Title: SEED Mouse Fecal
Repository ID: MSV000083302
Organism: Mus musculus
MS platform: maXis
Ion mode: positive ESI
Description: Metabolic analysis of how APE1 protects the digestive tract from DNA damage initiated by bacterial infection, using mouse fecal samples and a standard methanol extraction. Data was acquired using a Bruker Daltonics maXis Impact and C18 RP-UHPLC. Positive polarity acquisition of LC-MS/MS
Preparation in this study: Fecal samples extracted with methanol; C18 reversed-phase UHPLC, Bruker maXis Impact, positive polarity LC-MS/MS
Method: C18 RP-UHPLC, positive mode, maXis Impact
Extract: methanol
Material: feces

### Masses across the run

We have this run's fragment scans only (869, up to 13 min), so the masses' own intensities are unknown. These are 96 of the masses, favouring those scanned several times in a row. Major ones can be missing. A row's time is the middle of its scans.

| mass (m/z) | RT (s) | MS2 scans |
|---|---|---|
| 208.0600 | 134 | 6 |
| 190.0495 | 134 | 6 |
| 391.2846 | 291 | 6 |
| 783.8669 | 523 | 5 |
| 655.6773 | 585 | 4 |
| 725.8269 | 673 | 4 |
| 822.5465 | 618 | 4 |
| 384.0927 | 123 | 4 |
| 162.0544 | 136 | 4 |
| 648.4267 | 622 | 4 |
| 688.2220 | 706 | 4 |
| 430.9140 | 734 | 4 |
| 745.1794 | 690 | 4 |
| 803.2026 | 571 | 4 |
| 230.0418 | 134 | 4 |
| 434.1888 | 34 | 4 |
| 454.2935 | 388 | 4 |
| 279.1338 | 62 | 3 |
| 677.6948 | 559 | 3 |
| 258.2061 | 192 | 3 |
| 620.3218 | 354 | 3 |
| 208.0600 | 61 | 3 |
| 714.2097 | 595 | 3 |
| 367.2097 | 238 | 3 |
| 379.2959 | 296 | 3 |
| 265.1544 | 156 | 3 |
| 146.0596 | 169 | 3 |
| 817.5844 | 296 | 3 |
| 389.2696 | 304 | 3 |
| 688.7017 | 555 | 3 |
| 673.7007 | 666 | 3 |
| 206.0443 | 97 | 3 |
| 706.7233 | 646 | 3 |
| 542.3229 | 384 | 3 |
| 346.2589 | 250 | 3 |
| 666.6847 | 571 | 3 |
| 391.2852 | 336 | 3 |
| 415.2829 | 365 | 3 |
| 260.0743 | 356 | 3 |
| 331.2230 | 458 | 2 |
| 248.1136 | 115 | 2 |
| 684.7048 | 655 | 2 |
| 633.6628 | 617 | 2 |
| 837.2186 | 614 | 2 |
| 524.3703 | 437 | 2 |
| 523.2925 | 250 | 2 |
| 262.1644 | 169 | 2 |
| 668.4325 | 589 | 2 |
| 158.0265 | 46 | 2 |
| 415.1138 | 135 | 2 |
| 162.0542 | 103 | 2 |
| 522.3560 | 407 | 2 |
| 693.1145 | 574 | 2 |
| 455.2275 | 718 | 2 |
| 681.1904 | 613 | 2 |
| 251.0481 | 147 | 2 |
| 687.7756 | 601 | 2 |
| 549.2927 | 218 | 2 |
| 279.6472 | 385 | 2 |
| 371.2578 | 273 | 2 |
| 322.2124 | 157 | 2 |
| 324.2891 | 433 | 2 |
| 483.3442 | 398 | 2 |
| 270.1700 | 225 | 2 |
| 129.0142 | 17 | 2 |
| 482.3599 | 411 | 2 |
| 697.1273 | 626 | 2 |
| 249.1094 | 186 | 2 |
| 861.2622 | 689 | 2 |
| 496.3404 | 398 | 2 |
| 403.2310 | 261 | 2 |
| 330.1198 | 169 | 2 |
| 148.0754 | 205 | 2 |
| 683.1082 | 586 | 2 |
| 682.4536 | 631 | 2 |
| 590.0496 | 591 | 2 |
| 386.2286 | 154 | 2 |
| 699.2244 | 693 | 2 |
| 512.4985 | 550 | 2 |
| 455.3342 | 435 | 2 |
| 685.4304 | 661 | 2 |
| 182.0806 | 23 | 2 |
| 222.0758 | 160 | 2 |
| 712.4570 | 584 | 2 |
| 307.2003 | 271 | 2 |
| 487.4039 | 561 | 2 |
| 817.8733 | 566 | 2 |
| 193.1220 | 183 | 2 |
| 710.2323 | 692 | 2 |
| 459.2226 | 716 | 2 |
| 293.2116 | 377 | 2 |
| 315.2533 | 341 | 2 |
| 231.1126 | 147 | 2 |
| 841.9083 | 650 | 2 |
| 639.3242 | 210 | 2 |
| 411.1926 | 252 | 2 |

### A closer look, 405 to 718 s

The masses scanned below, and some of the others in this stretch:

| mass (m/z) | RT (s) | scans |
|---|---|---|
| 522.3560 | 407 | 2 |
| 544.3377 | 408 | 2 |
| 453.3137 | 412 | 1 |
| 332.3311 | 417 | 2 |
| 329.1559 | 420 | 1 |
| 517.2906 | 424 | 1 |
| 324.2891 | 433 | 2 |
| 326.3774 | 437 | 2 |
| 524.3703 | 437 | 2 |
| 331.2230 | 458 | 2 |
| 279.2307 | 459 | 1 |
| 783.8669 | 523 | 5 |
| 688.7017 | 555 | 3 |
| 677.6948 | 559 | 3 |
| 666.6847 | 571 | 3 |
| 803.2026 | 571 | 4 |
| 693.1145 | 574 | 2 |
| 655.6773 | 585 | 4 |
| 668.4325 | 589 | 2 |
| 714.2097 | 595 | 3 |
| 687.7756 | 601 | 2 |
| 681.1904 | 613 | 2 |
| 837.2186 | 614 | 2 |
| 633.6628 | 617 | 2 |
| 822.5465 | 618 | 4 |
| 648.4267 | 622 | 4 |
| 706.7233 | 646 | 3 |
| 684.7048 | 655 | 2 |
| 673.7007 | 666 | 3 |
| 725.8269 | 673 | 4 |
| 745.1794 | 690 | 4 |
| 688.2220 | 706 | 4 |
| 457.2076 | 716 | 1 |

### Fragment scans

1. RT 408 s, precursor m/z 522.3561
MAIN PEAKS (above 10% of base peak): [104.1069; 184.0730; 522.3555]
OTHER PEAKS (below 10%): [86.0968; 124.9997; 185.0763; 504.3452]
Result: Fragments are those of a lysophosphatidylcholine. Mass fits LPC 18:1, C26H52NO7P, as [M+H]+. Double-bond position and branching are not determined.
Peak formulas, by exact mass: m/z 522.3555 C26H53NO7P+ (precursor); m/z 504.3452 C26H51NO6P+ loss of H2O; m/z 184.0730 C5H15NO4P+; m/z 124.9997 C2H6O4P+; m/z 104.1069 C5H14NO+; m/z 86.0968 C5H12N+

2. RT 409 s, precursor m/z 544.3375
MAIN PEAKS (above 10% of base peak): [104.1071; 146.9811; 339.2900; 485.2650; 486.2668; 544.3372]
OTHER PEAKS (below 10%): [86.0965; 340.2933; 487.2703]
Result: Appears at about the same time as scan 1, and together they fit one molecule, C26H52NO7P, as [M+H]+ there and [M+Na]+ here. Tentative: LPC 18:1 (C26H52NO7P, [M+Na]+).
Peak formulas, by exact mass: m/z 544.3372 C26H52NNaO7P+ (precursor); m/z 485.2650 C23H43NaO7P+ loss of C3H9N; m/z 339.2900 C21H39O3+; m/z 146.9811 C2H5NaO4P+; m/z 104.1071 C5H14NO+; m/z 86.0965 C5H12N+

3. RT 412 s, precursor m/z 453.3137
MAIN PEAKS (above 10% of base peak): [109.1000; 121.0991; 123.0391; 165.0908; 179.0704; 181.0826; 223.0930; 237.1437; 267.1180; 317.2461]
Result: No confident match or formula.

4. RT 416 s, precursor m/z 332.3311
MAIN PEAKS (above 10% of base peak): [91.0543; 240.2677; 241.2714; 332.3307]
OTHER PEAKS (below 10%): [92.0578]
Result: [M]+ of C23H42N: Benzyl-dimethyl-tetradecylammonium, CCCCCCCCCCCCCC[N+](C)(C)Cc1ccccc1, or an isomer much like it.
Peak formulas, by exact mass: m/z 332.3307 C23H42N+ (precursor); m/z 240.2677 C16H34N+ loss of C7H8; m/z 91.0543 C7H7+

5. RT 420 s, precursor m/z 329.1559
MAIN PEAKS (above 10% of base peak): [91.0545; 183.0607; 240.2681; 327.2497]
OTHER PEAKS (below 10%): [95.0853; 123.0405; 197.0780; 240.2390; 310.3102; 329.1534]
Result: Low-mass fragments fit 95.0853 C7H11+, 91.0545 C7H7+.

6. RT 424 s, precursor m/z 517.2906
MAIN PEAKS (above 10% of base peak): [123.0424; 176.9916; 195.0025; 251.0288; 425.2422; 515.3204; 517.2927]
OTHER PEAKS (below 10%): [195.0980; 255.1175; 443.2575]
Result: Ion formula probably C24H47NaO8P+.
Peak formulas, by exact mass: m/z 517.2927 C24H47NaO8P+ (precursor); m/z 251.0288 C6H13NaO7P+; m/z 195.0980 C9H16NaO3+; m/z 195.0025 C3H9NaO6P+; m/z 176.9916 C3H7NaO5P+; m/z 123.0424 C5H8NaO2+

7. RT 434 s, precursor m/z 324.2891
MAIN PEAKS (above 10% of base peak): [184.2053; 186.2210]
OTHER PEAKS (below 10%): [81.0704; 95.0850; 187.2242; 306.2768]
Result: The ion is C20H38NO2+.
Peak formulas, by exact mass: m/z 306.2768 C20H36NO+ loss of H2O; m/z 186.2210 C12H28N+; m/z 184.2053 C12H26N+; m/z 95.0850 C7H11+; m/z 81.0704 C6H9+

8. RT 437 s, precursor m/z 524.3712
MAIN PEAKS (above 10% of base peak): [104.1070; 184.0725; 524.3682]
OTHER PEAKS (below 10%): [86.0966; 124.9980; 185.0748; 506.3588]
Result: [M+H]+ of LPC 18:0, C26H54NO7P (rule-based lipid annotation).
Peak formulas, by exact mass: m/z 524.3682 C26H55NO7P+ (precursor); m/z 506.3588 C26H53NO6P+ loss of H2O; m/z 184.0725 C5H15NO4P+; m/z 104.1070 C5H14NO+; m/z 86.0966 C5H12N+

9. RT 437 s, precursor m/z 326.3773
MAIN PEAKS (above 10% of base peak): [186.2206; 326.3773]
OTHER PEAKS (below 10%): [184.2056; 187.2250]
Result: [M]+ of C22H48N: Didecyl-dimethylammonium, CCCCCCCCCC[N+](C)(C)CCCCCCCCCC, or an isomer much like it.
Peak formulas, by exact mass: m/z 326.3773 C22H48N+ (precursor); m/z 186.2206 C12H28N+; m/z 184.2056 C12H26N+

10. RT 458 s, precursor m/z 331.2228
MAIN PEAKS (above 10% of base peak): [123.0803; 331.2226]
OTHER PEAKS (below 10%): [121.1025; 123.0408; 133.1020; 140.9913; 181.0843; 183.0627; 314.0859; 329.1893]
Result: The ion is C19H32NaO3+. This ion alone may not settle the call.
Peak formulas, by exact mass: m/z 331.2226 C19H32NaO3+ (precursor); m/z 133.1020 C10H13+; m/z 123.0803 C8H11O+; m/z 123.0408 C5H8NaO2+

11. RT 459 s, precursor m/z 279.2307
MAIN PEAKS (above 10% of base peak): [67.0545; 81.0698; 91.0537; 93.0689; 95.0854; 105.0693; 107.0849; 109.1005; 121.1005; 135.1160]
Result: The ion is C18H31O2+.
Peak formulas, by exact mass: m/z 135.1160 C10H15+; m/z 121.1005 C9H13+; m/z 109.1005 C8H13+; m/z 107.0849 C8H11+; m/z 105.0693 C8H9+; m/z 95.0854 C7H11+; m/z 93.0689 C7H9+; m/z 91.0537 C7H7+; m/z 81.0698 C6H9+; m/z 67.0545 C5H7+

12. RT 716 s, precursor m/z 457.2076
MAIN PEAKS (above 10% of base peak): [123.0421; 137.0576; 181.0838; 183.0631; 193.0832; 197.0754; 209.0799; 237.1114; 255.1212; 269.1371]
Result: Candidate ion formulas, none certain: C23H29N4O6+, score 0.12.

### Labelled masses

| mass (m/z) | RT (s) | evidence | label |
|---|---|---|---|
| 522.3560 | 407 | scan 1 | LPC 18:1, C26H52NO7P [M+H]+ |
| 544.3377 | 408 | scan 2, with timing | probably [M+Na]+ of the molecule that gives 522.3560 (LPC 18:1) |
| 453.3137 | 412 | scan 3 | unassigned |
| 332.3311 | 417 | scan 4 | Benzyl-dimethyl-tetradecylammonium or an isomer, C23H42N [M]+, usually a lab contaminant |
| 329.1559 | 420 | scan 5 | unassigned |
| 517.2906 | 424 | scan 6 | tentatively C24H47NaO8P+ |
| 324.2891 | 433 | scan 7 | C20H38NO2+ |
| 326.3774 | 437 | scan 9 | Didecyl-dimethylammonium or an isomer, C22H48N [M]+, usually a lab contaminant |
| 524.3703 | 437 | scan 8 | LPC 18:0, C26H54NO7P [M+H]+ |
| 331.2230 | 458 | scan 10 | probably C19H32NaO3+ |
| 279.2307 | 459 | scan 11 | C18H31O2+ |
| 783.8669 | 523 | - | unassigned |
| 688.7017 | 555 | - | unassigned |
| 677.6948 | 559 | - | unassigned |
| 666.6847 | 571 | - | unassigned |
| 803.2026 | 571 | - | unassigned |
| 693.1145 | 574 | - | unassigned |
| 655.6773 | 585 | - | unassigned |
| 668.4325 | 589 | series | probably a PEG-type polymer or detergent, in a series 44.026 Da apart in neutral mass |
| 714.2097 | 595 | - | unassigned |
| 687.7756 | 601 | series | probably a PEG-type polymer or detergent, in a series 44.026 Da apart in neutral mass |
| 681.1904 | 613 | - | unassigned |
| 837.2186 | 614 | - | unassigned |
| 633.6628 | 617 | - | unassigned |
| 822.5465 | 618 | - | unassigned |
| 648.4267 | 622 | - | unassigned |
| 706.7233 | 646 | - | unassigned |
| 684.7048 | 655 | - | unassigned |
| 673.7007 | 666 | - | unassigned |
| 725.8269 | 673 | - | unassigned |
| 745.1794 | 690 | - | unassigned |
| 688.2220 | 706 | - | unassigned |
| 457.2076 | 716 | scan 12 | unassigned |

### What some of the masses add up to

- At 407 s, 2 masses probably come from one molecule, LPC 18:1 (C26H52NO7P): 522.3560 [M+H]+ and 544.3377 [M+Na]+.